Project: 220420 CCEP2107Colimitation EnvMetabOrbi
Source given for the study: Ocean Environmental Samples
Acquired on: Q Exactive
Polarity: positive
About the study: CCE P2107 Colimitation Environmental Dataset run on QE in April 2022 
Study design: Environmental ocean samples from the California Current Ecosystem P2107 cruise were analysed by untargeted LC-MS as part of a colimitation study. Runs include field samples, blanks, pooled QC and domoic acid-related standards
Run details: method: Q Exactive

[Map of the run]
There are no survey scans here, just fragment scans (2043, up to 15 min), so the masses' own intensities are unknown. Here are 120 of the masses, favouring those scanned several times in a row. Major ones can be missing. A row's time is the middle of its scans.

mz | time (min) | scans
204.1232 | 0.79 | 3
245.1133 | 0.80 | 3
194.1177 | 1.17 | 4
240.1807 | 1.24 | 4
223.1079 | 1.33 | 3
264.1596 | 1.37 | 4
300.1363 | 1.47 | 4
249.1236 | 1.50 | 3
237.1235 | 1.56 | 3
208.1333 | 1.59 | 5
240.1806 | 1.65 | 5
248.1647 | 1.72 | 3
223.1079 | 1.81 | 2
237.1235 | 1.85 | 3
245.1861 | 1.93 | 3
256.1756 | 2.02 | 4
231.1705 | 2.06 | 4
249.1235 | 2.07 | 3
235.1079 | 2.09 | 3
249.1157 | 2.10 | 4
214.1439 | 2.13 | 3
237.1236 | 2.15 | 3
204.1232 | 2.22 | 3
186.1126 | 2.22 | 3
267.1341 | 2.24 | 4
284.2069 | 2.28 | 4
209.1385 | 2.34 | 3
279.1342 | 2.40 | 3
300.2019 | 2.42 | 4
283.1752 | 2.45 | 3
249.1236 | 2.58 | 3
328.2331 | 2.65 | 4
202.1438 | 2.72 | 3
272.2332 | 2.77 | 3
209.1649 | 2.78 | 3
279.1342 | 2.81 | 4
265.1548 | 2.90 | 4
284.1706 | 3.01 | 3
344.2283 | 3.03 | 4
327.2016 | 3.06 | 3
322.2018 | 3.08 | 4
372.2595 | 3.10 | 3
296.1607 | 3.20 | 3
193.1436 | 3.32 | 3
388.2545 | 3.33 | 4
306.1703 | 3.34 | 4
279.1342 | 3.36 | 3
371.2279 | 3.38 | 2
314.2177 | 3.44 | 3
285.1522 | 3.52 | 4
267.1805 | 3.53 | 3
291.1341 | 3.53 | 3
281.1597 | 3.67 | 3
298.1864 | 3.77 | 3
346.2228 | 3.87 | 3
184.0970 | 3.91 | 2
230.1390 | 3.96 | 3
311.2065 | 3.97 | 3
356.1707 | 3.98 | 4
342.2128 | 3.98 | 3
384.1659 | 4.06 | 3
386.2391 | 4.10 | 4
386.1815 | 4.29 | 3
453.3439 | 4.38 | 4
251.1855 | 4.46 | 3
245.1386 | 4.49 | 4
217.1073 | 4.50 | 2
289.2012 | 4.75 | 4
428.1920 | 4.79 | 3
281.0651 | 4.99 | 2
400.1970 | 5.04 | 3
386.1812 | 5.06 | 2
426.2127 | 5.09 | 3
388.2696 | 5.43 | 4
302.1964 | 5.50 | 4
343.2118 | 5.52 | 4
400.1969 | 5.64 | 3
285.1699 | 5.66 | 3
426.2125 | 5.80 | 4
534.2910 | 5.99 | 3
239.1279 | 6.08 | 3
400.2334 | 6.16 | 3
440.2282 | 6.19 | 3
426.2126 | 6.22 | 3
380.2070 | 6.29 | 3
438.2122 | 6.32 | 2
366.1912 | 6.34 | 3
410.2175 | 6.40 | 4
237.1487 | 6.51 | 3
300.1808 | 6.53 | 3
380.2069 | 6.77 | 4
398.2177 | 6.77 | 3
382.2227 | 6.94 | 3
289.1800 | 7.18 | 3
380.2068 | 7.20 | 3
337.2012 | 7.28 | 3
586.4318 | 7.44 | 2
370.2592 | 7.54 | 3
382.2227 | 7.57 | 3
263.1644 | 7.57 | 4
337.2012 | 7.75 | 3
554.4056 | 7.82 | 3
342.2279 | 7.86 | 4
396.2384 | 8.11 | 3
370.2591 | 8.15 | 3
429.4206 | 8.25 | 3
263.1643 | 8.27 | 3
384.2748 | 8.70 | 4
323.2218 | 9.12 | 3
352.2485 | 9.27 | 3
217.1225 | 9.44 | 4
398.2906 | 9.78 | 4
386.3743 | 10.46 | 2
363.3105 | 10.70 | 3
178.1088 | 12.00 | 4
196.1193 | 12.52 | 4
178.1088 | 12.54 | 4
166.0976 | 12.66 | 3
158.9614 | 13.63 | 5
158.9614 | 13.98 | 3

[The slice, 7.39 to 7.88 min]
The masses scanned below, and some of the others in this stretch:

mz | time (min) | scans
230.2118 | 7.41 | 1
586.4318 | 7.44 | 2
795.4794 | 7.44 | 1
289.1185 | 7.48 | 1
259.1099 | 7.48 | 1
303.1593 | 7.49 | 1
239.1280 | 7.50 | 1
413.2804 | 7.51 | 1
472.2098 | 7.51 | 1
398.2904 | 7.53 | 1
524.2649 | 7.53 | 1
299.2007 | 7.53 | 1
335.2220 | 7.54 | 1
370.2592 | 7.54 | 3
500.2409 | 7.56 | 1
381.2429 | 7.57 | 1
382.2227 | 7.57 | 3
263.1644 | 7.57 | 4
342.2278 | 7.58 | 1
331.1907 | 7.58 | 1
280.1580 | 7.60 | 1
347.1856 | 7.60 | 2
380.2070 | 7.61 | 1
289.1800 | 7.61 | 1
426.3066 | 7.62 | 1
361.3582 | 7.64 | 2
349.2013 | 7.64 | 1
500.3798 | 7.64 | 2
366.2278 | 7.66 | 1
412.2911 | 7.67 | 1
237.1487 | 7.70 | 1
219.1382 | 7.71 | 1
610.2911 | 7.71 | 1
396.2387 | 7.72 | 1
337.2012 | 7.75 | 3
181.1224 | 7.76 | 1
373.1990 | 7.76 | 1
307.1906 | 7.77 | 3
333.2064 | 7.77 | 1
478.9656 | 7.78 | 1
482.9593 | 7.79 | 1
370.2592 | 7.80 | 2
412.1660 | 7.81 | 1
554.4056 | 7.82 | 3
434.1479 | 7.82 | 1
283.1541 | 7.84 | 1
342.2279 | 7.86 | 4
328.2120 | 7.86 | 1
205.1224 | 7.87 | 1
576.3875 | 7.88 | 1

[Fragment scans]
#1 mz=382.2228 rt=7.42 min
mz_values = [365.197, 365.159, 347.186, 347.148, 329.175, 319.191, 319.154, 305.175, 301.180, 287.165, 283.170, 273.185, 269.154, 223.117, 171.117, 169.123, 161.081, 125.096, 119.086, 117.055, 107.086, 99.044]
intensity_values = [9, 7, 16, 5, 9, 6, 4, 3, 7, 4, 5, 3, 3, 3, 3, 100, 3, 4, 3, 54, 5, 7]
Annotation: Fragments: 169.123 C10H17O2+, 117.055 C5H9O3+. Ion C20H32NO6+, likely [M+NH4]+ of C20H28O6; structure open. Confidence 0.96.

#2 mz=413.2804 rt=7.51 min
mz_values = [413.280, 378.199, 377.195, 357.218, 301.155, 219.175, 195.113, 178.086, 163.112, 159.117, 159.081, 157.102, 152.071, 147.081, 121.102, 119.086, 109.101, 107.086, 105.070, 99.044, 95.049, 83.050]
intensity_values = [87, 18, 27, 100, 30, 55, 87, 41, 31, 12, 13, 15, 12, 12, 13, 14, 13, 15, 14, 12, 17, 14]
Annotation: Ranked ion formulas (unconfirmed): C25H37N2O3+ 0.67. The first would be C25H36N2O3 as [M+H]+. Under C25H37N2O3+: peaks explained: 357.218 C21H29N2O3+, 219.175 C15H23O+, 195.113 C10H15N2O2+, 178.086 C10H12NO2+. Mass differences fit C4H8 to 357.218.

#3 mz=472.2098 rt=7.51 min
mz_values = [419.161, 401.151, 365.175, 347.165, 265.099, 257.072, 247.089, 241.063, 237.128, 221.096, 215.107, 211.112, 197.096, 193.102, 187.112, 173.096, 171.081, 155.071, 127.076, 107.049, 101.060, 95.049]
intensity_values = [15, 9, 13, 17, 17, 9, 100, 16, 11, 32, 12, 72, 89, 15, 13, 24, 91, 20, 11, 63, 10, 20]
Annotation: Tentative composition C23H35ClNO7+. Confidence 0.65.

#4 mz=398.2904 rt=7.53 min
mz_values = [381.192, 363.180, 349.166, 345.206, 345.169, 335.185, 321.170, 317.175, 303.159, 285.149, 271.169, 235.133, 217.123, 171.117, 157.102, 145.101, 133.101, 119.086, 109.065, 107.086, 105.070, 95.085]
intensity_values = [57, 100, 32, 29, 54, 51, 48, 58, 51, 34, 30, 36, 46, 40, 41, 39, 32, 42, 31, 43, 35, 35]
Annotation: Assigned ions: 217.123 C14H17O2+, 157.102 C12H13+, 119.086 C9H11+, 107.086 C8H11+. Ion C22H40NO5+, likely [M+NH4]+ of C22H36O5; structure open. Confidence 0.76.

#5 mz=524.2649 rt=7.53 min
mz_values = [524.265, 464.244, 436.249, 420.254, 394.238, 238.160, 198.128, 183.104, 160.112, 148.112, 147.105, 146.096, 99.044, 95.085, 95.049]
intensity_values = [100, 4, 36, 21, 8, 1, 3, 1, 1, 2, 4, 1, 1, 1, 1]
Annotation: Assigned ions: 436.249 C27H34NO4+, 420.254 C27H34NO3+, 394.238 C25H32NO3+. Tentative composition C30H38NO7+. Confidence 0.69.

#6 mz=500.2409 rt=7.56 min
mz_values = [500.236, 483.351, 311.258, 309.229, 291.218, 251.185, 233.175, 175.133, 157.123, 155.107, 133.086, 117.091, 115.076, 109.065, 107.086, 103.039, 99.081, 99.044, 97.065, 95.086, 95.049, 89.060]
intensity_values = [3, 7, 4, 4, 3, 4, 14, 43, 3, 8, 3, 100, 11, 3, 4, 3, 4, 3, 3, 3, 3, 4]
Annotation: Small ions: 155.107 C9H15O2+, 117.091 C6H13O2+, 115.076 C6H11O2+.

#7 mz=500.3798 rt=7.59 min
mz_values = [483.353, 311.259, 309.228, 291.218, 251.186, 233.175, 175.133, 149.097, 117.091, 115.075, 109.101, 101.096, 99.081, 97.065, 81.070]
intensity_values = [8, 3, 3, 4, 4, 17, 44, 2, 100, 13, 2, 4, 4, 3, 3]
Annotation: Likely PPG (8), CC(O)COC(C)COC(C)COC(C)COC(C)COC(C)COC(C)COC(C)CO (C24H50O9, [M+NH4]+). Confidence 0.76. Likely class: Organooxygen compounds.
Ranked candidates for C24H50O9 [M+NH4]+: PPG (8), CC(O)COC(C)COC(C)COC(C)COC(C)COC(C)COC(C)COC(C)CO: 0.76; OCCCOCCCOCCCOCCCOCCCOCCCOCCCOCCCO: 0.05; CC(O)COC(C)COC(C)COC(C)COCC(C)OCC(C)OCC(C)OCC(C)O: 0.04; none of these: 0.15

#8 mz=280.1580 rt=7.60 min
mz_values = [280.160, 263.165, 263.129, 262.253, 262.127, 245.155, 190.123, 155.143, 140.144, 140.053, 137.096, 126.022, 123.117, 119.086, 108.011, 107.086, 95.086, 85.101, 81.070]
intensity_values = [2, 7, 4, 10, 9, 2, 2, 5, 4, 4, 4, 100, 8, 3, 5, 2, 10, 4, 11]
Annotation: Assigned product ions: 126.022 C2H8NO3S+, 81.070 C6H9+. [M+H]+ of C12H25NO4S. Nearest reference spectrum Tau-C10:0, CCCCCCCCCC(=O)NCCS(=O)(=O)O; the fit is partial, so an isomer is as likely.

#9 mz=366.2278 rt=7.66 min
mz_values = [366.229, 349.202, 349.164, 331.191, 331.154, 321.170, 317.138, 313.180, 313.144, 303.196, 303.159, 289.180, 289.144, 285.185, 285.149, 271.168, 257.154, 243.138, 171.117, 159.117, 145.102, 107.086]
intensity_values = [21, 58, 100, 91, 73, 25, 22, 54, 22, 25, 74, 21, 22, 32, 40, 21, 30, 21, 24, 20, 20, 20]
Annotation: Assigned product ions: 349.202 C20H29O5+, 331.191 C20H27O4+, 303.159 C18H23O4+. Ion C20H32NO5+, likely [M+NH4]+ of C20H28O5; structure open. Confidence 0.98.

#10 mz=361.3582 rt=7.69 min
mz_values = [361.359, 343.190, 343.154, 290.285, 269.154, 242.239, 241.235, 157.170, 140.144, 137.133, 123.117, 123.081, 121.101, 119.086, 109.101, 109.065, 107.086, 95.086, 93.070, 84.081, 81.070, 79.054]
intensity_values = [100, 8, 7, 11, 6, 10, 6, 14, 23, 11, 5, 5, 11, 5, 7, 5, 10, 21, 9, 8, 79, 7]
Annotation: Ion C24H45N2+, likely [M+H]+ of C24H44N2; structure open. Confidence 0.87.

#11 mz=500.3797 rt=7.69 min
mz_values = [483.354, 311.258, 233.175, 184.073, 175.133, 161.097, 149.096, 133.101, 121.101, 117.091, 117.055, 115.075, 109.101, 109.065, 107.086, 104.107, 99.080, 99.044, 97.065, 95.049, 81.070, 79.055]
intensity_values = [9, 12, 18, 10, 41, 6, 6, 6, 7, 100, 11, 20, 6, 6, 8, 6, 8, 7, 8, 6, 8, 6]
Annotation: [M+NH4]+ of C24H50O9; a weak lead is PPG (8), CC(O)COC(C)COC(C)COC(C)COC(C)COC(C)COC(C)COC(C)CO or something close to it. This scan alone may not settle the call. Confidence 0.69.
Ranked candidates for C24H50O9 [M+NH4]+: PPG (8), CC(O)COC(C)COC(C)COC(C)COC(C)COC(C)COC(C)COC(C)CO: 0.27; none of these: 0.73

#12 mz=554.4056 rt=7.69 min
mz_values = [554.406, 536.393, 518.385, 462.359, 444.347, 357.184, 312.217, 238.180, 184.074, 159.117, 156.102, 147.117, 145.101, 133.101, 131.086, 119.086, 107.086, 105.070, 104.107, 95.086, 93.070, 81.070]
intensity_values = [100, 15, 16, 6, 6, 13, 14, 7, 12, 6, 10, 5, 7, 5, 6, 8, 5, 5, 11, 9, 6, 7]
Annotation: Mass differences fit 2 H2O to 518.385. Small ions: 156.102 C8H14NO2+, 145.101 C11H13+, 119.086 C9H11+, 104.107 C5H14NO+, 95.086 C7H11+. Commonly read as 104.107 (choline), though other structures fit.

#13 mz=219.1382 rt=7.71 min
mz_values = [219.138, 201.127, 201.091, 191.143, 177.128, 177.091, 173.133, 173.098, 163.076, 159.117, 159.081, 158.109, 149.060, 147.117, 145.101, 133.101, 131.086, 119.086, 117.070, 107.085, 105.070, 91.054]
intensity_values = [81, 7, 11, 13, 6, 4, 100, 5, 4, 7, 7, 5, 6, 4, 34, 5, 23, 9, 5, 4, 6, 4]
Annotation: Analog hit: parthenolide | C=C1C(=O)OC2C1CCC(C)=CCCC1(C)OC21 | [M+H-H2O]+ | delta -12.0000 | -C. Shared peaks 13, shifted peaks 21. Ion formula C14H19O2+. The formula is firmer than the structure.

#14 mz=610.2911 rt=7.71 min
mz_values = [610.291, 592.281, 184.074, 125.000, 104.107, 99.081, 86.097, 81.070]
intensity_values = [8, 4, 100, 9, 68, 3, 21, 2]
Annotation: Ranked ion formulas (unconfirmed): C27H50NO10P2+ 0.63; C32H46NNaO7P+ 0.33. The first would be C27H49NO10P2 as [M+H]+. Under C27H50NO10P2+: assigned ions: 184.074 C5H15NO4P+, 104.107 C5H14NO+.

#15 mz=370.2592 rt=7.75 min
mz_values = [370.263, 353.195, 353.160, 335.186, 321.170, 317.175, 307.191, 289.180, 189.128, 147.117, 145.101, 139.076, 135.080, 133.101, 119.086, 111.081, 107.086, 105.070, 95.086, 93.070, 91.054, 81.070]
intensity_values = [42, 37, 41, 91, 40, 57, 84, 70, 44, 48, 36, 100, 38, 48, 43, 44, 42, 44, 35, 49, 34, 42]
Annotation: Ion C20H36NO5+, likely [M+NH4]+ of C20H32O5; structure open. Confidence 0.82.

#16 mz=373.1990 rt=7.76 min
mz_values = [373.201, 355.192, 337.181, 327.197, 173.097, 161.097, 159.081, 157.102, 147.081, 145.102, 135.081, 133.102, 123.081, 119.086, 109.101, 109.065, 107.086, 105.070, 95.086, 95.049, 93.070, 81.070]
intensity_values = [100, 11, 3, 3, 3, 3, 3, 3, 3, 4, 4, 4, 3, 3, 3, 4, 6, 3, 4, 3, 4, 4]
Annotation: Assigned product ions: 145.102 C11H13+, 107.086 C8H11+, 93.070 C7H9+. Tentative composition C20H30NaO5+. Confidence 0.69.

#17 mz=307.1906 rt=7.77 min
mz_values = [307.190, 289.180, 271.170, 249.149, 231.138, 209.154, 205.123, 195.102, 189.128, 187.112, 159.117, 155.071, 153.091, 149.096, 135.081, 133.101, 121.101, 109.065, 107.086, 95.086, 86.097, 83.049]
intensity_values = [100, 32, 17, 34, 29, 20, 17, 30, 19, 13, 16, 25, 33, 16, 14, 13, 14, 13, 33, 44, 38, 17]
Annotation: Mass differences fit H2O to 289.180, 2 H2O to 271.170. Small ions: 155.071 C8H11O3+, 153.091 C9H13O2+, 107.086 C8H11+, 95.086 C7H11+, 86.097 C5H12N+. Commonly read as 86.097 (leucine or isoleucine immonium), though other structures fit.

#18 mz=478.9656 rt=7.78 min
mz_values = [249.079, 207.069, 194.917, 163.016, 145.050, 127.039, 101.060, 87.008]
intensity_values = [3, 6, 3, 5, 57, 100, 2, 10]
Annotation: Small ions: 145.050 C6H9O4+, 127.039 C6H7O3+, 87.008 C3H3O3+.

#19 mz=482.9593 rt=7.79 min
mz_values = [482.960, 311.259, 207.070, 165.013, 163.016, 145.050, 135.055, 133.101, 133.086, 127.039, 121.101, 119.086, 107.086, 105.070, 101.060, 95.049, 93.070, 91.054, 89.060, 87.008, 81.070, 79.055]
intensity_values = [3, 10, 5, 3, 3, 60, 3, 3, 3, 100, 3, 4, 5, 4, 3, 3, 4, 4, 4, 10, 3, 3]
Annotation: Small ions: 145.050 C6H9O4+, 127.039 C6H7O3+, 107.086 C8H11+, 87.008 C3H3O3+.

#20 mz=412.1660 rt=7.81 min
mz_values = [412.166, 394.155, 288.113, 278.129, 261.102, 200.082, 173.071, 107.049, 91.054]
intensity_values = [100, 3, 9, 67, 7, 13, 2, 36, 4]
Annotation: Coelenteramide, C25H21N3O3, [M+H]+, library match (level 2). SMILES OC(Cc1ccc(O)cc1)=Nc1ncc(-c2ccc(O)cc2)nc1Cc1ccccc1

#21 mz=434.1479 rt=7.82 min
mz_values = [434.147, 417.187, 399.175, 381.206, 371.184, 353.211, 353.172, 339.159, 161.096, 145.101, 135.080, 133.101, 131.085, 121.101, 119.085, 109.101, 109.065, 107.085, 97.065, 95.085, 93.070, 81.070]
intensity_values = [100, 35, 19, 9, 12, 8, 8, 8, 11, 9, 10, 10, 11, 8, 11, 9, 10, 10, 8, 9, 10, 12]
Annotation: Elutes with scan 20, and the two masses fit one molecule, C25H21N3O3, as [M+H]+ there and [M+Na]+ here. The ion is then C25H21N3NaO3+.

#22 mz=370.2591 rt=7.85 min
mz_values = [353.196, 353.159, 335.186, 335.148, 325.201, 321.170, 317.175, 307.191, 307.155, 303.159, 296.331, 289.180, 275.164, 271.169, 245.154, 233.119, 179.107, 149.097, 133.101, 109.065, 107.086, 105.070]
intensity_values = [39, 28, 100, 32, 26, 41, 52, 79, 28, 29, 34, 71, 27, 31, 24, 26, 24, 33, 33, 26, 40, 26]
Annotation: Ion C20H36NO5+, likely [M+NH4]+ of C20H32O5; structure open. Confidence 0.85.

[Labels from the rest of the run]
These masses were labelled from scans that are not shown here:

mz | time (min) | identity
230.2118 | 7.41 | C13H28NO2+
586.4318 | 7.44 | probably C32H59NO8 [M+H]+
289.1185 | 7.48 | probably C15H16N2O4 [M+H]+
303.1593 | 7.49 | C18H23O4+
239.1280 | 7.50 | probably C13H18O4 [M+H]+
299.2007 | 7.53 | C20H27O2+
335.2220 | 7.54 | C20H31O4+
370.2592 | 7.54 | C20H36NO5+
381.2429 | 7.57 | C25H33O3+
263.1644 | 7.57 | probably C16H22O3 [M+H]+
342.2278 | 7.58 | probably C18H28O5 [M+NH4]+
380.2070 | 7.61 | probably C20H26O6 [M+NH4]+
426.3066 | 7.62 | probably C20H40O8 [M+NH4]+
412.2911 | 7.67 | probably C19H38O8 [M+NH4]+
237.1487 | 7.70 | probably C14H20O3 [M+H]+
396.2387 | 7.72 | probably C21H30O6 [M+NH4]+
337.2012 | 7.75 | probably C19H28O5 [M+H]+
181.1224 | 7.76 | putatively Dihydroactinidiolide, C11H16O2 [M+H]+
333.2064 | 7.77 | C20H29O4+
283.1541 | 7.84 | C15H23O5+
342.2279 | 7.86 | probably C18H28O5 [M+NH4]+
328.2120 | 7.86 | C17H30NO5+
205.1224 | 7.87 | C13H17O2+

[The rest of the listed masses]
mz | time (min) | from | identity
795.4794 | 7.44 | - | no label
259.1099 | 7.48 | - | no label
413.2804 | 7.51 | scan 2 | no label
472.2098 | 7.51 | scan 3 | tentatively C23H35ClNO7+
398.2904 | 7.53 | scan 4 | probably C22H36O5 [M+NH4]+
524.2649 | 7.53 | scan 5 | tentatively C30H38NO7+
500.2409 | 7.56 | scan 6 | no label
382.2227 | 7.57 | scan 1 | probably C20H28O6 [M+NH4]+
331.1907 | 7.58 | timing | probably [M+H-H2O]+ of the molecule that gives 366.2278 (C20H28O5)
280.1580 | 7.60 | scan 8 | tentatively Tau-C10:0 or an isomer, C12H25NO4S [M+H]+
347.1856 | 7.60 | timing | probably [M+H-H2O]+ of the molecule that gives 382.2227 (C20H28O6)
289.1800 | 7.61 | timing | probably [M+H-2H2O]+ of the molecule that gives 342.2278 (C18H28O5)
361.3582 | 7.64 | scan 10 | probably C24H44N2 [M+H]+
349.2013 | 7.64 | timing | probably [M+H]+ of the molecule that gives 366.2278 (C20H28O5)
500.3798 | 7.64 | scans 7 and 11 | likely PPG (8), C24H50O9 [M+NH4]+, usually a lab contaminant
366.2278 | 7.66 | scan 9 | probably C20H28O5 [M+NH4]+
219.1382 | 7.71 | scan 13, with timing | probably [M+H-H2O]+ of the molecule that gives 237.1487 (C14H20O3)
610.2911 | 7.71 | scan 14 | no label
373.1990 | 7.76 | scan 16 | tentatively C20H30NaO5+
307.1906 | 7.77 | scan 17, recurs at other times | no label (perhaps background, or a peak's tail)
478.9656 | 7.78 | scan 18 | no label
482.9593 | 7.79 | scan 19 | no label
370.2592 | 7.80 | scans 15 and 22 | probably C20H32O5 [M+NH4]+
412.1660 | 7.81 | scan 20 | putatively Coelenteramide, C25H21N3O3 [M+H]+
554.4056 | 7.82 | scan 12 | no label
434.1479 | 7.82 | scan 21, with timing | probably [M+Na]+ of the molecule that gives 412.1660 (putatively Coelenteramide)
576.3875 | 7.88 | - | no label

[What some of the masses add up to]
- At 7.57 min, 2 masses probably come from one molecule, C20H28O6: 382.2227 [M+NH4]+ and 347.1856 [M+H-H2O]+.
- At 7.58 min, 2 masses probably come from one molecule, C18H28O5: 342.2278 [M+NH4]+ and 289.1800 [M+H-2H2O]+.
- At 7.66 min, 3 masses probably come from one molecule, C20H28O5: 366.2278 [M+NH4]+, 349.2013 [M+H]+ and 331.1907 [M+H-H2O]+.
- At 7.70 min, 2 masses probably come from one molecule, C14H20O3: 237.1487 [M+H]+ and 219.1382 [M+H-H2O]+.
- At 7.81 min, 2 masses probably come from one molecule, putatively Coelenteramide (C25H21N3O3): 412.1660 [M+H]+ and 434.1479 [M+Na]+.